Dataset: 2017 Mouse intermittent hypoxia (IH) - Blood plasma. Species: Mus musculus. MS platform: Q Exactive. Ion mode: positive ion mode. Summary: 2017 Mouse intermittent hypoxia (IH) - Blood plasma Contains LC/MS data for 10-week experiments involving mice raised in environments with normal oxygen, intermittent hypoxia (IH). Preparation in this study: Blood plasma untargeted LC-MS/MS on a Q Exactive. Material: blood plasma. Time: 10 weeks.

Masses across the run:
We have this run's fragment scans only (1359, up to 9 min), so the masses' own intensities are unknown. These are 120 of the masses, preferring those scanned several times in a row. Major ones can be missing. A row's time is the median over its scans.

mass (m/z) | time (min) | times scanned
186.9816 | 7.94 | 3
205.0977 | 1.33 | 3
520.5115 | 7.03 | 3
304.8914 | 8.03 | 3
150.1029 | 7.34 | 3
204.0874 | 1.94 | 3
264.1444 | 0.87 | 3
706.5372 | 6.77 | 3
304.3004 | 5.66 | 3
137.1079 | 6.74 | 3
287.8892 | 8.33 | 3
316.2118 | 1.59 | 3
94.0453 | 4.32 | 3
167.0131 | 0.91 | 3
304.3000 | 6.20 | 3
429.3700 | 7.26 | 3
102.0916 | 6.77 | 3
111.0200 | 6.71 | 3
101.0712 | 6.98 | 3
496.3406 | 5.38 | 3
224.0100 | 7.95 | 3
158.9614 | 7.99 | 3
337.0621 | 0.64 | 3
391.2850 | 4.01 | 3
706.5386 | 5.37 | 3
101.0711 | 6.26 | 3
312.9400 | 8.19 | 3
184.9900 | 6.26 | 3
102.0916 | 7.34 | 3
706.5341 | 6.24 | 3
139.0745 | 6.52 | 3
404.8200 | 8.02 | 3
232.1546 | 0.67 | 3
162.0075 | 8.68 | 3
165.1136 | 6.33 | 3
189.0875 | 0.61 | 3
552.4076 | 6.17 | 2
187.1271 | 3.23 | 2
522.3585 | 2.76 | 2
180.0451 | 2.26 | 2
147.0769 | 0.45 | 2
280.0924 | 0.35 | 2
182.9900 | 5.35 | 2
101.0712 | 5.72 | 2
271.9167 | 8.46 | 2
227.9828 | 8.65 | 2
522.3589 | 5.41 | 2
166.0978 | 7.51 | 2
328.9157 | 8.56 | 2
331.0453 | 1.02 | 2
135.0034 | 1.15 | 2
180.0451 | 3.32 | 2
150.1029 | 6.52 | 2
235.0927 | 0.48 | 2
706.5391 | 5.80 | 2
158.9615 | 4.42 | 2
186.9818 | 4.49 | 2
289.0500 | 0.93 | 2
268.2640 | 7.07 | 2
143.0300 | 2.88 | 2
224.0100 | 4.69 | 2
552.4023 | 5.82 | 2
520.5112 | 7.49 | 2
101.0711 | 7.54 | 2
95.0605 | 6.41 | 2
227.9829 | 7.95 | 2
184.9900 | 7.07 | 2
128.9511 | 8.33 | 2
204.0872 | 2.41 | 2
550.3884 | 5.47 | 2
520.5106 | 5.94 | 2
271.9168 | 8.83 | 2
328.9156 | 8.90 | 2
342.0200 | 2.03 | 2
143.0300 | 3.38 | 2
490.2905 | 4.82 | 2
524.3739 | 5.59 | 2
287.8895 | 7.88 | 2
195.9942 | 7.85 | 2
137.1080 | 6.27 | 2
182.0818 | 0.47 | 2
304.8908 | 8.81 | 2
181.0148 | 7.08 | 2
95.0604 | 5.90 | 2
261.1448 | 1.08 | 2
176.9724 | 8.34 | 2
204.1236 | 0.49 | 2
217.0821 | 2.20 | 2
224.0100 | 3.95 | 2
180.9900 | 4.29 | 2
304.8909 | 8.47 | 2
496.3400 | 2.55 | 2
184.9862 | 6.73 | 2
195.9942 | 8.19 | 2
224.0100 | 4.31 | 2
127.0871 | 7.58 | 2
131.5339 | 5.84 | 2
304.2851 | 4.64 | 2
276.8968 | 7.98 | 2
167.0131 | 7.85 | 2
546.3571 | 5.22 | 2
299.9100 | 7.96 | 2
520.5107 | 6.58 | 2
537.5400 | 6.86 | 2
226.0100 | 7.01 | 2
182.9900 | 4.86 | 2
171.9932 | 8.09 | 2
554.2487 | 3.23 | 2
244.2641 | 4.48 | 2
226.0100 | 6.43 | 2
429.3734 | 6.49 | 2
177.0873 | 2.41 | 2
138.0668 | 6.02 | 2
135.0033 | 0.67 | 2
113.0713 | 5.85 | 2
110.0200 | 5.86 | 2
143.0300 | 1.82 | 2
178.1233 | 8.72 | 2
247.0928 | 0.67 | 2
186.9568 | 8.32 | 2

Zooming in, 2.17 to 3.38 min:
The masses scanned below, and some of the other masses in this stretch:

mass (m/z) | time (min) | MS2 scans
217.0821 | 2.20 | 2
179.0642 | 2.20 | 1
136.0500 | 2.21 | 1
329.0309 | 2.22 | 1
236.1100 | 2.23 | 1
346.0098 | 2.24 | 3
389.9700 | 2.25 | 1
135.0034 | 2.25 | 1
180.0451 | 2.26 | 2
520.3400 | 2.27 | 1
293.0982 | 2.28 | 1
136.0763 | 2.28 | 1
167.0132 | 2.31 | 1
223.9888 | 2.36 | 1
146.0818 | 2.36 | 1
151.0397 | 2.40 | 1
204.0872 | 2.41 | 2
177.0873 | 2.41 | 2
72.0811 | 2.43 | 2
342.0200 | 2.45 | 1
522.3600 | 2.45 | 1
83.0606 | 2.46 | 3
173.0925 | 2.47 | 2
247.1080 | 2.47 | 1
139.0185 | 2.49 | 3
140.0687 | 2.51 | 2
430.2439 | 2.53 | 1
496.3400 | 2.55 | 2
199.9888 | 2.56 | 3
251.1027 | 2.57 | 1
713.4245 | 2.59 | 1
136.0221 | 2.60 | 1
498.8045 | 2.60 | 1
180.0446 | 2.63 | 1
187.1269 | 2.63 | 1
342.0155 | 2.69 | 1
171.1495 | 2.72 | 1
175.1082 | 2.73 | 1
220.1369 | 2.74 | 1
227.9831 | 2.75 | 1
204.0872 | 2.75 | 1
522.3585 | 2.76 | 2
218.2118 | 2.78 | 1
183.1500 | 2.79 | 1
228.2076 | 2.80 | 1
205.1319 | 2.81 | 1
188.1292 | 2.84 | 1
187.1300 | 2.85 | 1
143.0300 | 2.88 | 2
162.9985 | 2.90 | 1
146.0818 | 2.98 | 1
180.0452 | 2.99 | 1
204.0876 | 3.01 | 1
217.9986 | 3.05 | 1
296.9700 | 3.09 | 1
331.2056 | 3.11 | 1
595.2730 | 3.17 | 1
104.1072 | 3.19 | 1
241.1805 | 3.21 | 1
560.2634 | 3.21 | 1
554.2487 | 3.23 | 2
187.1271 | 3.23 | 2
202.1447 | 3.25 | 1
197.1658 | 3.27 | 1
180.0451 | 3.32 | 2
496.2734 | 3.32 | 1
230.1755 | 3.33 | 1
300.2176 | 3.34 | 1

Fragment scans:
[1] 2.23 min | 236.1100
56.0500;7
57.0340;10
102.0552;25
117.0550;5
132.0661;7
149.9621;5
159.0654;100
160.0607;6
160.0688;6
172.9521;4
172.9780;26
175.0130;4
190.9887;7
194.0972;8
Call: Low-mass fragments fit 57.0340 C3H5O+, 56.0500 C3H6N+.

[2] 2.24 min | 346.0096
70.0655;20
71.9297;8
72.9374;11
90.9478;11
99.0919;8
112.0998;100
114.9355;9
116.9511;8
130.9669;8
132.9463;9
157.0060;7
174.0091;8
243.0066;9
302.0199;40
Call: Reads as iron adduct ion (FeC10H14N2O8+). Confidence 0.67.

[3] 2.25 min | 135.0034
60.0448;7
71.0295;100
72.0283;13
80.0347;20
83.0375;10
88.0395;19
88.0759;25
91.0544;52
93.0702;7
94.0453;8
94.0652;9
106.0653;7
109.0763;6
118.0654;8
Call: Unknown.

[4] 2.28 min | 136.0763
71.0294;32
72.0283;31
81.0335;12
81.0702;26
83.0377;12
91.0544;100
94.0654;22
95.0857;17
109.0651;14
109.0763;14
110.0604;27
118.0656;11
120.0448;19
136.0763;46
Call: Ion formula C8H10NO+; adduct and structure open. Confidence 0.94.

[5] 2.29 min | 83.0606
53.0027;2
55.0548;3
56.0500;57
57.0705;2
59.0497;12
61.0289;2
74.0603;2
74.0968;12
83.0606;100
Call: [M+H]+ of C4H6N2; best candidate, uncertain: Fomepizole, Cc1cn[nH]c1. Confidence 0.63. Class: Azoles.
Ranked candidates for C4H6N2 [M+H]+: Fomepizole, Cc1cn[nH]c1 63%; 4-methylimidazole, Cc1cnc[nH]1 6%; none of these 31%

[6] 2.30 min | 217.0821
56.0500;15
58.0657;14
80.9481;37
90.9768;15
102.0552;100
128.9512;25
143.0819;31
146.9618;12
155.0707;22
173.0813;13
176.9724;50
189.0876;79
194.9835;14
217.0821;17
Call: Ion C8H13N2O5+, likely [M+H]+ of C8H12N2O5; structure open. Confidence 0.80. Class: Carboxylic acids and derivatives.
Ranked candidates: 2-[4-(carboxymethyl)-3-oxopiperazin-1-yl]acetic acid, O=C(O)CN1CCN(CC(=O)O)C(=O)C1 as [M+H]+ 19%; Ethylenediaminetriacetic acid, O=C(O)CNCCN(CC(=O)O)CC(=O)O as [M+H-H2O]+ 7%; none of these 74%

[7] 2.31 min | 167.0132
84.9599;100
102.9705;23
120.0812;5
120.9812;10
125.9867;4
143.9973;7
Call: Likely inorganic or metal-containing ion. Confidence 0.80.

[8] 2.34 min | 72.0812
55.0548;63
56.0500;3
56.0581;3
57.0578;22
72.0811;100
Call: Ion C4H10N+, likely [M+H]+ of C4H9N; structure open. Confidence 0.87.

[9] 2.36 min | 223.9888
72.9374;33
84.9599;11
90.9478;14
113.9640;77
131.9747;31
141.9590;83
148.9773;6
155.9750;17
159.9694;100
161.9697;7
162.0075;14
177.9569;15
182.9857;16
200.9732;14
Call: Likely inorganic or metal-containing ion. Confidence 0.80.

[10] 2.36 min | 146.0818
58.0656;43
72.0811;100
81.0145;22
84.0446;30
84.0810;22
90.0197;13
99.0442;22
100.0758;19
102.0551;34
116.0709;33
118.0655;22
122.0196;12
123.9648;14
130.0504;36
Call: Ion C6H12NO3+, likely [M+H]+ of C6H11NO3; structure open. Confidence 0.89.

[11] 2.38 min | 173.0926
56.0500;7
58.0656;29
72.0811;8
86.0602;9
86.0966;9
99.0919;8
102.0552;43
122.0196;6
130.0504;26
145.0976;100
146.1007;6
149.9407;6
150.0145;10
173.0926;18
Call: Best ion formula, uncertain: C7H13N2O3+. Confidence 0.71.

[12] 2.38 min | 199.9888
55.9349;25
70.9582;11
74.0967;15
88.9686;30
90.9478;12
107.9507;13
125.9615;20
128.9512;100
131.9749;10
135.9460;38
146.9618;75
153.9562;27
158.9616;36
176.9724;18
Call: Likely inorganic or metal-containing ion. Confidence 0.80.

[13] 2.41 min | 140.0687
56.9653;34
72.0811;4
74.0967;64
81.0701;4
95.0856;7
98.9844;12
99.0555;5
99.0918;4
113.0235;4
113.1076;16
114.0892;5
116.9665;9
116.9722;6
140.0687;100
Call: Best ion formula, uncertain: C5H11NNaO2+. Another ion of the same compound would help confirm this. Some main peaks are unassigned, so the spectrum may be mixed.

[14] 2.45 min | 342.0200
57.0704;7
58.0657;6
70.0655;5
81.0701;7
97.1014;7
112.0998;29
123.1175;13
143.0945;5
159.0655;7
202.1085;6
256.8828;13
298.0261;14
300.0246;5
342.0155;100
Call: Low-mass fragments fit 123.1175 C9H15+, 97.1014 C7H13+, 81.0701 C6H9+, 58.0657 C3H8N+, 57.0704 C4H9+.

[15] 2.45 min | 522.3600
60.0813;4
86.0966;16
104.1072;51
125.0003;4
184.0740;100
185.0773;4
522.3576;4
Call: LPC 18:1, C26H52NO7P, [M+H]+ (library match). Double-bond position and branching are not determined. Compound class: lysophosphatidylcholine.

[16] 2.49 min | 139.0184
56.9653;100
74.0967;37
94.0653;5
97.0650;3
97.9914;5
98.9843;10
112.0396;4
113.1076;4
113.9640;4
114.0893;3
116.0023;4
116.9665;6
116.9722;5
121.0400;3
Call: Not annotated.

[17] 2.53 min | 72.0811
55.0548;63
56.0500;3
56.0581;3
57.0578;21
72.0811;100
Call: Best ion formula, uncertain: C4H10N+. Confidence 0.87.

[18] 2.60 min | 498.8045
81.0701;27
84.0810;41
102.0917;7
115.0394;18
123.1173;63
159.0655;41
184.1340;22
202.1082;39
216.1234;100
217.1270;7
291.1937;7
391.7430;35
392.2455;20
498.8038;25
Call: Low-mass fragments fit 123.1173 C9H15+, 115.0394 C5H7O3+, 84.0810 C5H10N+, 81.0701 C6H9+.

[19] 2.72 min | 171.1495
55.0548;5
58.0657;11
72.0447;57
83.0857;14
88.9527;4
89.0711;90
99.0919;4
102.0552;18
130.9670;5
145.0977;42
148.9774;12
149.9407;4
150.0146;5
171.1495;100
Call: Ion C9H19N2O+, likely [M+H]+ of C9H18N2O; structure open. Confidence 0.97.
Ranked candidates for C9H18N2O [M+H]+: 3-Cyclohexyl-1,1-dimethylurea, CN(C)C(=O)NC1CCCCC1 15%; none of these 85%

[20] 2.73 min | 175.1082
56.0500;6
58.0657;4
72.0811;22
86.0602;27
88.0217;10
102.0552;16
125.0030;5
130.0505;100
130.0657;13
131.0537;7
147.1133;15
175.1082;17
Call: Ion formula C7H15N2O3+; adduct and structure open. Confidence 1.00. Class: Carboxylic acids and derivatives.

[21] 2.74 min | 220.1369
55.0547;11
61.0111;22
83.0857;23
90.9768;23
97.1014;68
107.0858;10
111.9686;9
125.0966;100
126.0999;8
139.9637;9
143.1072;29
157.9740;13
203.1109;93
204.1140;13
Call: Ion formula C10H22NO2S+; adduct and structure open. Confidence 0.96. Class: Lactones.

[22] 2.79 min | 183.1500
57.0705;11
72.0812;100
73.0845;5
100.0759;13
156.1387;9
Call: Ion formula C10H19N2O+; adduct and structure open. Confidence 1.00.

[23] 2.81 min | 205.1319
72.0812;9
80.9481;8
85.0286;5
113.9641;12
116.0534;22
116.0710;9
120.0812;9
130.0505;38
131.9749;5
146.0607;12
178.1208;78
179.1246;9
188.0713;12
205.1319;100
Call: Ion C10H18N2NaO+, likely [M+Na]+ of C10H18N2O; structure open. Another ion of the same compound would help confirm this. Confidence 0.91.

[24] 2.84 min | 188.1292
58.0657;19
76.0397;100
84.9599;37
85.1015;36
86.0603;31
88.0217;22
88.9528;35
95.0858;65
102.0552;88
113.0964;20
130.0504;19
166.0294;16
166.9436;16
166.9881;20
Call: Ion C9H18NO3+, likely [M+H]+ of C9H17NO3; structure open. Confidence 0.91. Class: Carboxylic acids and derivatives.

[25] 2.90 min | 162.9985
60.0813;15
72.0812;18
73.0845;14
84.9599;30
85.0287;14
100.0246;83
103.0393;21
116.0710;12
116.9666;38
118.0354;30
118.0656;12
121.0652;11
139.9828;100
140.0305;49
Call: Unassigned.

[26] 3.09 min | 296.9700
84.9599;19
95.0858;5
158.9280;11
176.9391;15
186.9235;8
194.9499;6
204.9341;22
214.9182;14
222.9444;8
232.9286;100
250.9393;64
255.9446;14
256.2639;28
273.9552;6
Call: Likely inorganic or metal-containing ion. Confidence 0.80.

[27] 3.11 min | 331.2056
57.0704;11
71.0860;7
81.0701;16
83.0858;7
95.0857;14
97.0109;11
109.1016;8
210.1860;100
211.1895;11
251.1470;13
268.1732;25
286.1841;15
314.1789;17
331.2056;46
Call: Best ion formula, uncertain: C16H31N2O3S+. Confidence 0.79.

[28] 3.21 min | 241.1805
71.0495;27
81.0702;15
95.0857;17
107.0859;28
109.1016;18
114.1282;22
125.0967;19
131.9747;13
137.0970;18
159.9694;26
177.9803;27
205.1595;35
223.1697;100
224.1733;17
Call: Ion formula C14H25O3+; adduct and structure open. Confidence 0.99.

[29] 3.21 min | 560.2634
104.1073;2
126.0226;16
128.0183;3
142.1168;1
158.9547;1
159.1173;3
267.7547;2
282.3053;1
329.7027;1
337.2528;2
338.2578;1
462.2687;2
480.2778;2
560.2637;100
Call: Low-mass fragments fit 159.1173 C12H15+, 104.1073 C5H14NO+.

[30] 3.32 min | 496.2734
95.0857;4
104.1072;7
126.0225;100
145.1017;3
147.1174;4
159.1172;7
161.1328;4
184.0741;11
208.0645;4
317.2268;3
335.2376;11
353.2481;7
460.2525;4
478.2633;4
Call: Ion formula C26H42NO6S+; adduct and structure open. Confidence 1.00. Class: Steroids and steroid derivatives.

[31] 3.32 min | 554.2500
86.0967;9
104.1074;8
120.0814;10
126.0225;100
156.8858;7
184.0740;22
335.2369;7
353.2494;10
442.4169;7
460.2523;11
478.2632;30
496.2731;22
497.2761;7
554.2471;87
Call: Formula candidates: C30H37FN3O4S+, score 0.09. Low-mass fragments fit 120.0814 C8H10N+, 104.1074 C5H14NO+, 86.0967 C5H12N+.

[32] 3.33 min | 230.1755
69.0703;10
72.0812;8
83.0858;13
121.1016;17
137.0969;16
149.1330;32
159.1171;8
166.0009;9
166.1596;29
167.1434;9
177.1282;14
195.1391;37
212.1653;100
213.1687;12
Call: Ion C12H24NO3+, likely [M+H]+ of C12H23NO3; structure open. Confidence 0.94. Class: Fatty Acyls.
Ranked candidates for C12H23NO3 [M+H]+: 12-amino-12-oxododecanoic acid, NC(=O)CCCCCCCCCCC(=O)O (in silico) 21%; none of these 79%

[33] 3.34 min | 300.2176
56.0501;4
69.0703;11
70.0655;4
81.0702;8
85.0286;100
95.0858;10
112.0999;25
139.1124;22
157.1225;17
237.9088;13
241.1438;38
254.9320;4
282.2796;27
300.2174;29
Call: acylcarnitine; CAR 9:1; C16H29NO4; [M+H]+. The chain is known only by its carbons and double bonds.

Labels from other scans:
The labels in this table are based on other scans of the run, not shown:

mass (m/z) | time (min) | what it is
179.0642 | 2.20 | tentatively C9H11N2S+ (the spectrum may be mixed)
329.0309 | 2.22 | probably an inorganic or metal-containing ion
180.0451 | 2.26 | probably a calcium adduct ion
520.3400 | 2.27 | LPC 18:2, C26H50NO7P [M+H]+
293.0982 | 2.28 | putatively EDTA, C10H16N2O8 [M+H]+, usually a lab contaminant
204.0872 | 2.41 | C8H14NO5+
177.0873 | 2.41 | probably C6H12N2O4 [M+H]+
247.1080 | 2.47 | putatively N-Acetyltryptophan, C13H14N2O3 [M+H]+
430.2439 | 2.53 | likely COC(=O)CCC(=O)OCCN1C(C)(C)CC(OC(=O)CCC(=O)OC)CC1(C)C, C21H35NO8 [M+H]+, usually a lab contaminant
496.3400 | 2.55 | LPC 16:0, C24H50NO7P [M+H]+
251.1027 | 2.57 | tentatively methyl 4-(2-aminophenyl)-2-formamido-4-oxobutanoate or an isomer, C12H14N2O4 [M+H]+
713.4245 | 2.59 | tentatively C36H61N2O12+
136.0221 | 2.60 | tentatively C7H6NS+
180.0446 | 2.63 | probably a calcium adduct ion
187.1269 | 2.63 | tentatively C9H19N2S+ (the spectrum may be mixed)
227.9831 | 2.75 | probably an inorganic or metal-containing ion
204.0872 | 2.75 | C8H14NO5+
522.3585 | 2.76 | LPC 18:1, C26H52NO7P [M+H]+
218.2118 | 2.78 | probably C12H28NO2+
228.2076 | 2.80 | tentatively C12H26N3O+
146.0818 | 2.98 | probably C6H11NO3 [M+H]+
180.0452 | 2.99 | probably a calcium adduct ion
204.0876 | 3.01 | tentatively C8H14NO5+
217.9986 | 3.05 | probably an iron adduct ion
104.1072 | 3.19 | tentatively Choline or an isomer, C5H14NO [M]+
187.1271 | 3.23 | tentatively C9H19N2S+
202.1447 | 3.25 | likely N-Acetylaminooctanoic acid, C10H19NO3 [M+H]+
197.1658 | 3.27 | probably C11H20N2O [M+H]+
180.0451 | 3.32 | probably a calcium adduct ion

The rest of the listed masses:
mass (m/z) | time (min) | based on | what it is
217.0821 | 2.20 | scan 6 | probably C8H12N2O5 [M+H]+
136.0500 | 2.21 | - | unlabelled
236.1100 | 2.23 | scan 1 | unlabelled
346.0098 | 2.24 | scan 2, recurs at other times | probably an iron adduct ion (perhaps background, or a peak's tail)
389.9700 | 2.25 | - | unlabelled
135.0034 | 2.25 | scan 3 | unlabelled
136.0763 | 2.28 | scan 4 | C8H10NO+
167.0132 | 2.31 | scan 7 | probably an inorganic or metal-containing ion
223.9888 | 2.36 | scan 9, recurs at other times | probably an inorganic or metal-containing ion (perhaps background, or a peak's tail)
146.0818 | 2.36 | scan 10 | probably C6H11NO3 [M+H]+
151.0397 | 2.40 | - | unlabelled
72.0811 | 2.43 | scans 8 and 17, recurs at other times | probably C4H9N [M+H]+ (perhaps background, or a peak's tail)
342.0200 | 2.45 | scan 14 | unlabelled
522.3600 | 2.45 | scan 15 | putatively LPC 18:1, C26H52NO7P [M+H]+
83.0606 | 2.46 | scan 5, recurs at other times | tentatively Fomepizole, C4H6N2 [M+H]+ (perhaps background, or a peak's tail)
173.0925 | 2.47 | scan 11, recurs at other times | tentatively C7H13N2O3+ (perhaps background, or a peak's tail)
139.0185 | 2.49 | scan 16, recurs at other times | unlabelled (perhaps background, or a peak's tail)
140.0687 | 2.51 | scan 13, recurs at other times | tentatively C5H11NNaO2+ (the spectrum may be mixed) (perhaps background, or a peak's tail)
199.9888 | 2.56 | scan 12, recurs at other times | probably an inorganic or metal-containing ion (perhaps background, or a peak's tail)
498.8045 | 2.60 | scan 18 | unlabelled
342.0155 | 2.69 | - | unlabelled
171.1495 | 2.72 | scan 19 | probably C9H18N2O [M+H]+
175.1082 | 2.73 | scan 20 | C7H15N2O3+
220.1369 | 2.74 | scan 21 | C10H22NO2S+
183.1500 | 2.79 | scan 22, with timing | probably [M+H]+ of the molecule that gives 205.1319 (C10H18N2O)
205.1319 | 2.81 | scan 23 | probably C10H18N2O [M+Na]+
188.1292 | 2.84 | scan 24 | probably C9H17NO3 [M+H]+
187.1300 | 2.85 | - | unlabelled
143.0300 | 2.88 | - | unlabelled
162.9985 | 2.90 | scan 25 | unlabelled
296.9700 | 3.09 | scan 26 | probably an inorganic or metal-containing ion
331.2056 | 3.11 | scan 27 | tentatively C16H31N2O3S+
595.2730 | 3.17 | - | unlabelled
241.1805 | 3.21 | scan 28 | C14H25O3+
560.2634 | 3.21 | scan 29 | unlabelled
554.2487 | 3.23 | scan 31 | unlabelled
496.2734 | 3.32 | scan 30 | C26H42NO6S+
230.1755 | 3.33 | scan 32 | probably C12H23NO3 [M+H]+
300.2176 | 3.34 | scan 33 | CAR 9:1, C16H29NO4 [M+H]+

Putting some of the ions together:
- At 2.81 min, 2 masses probably come from one molecule, C10H18N2O: 205.1319 [M+Na]+ and 183.1500 [M+H]+.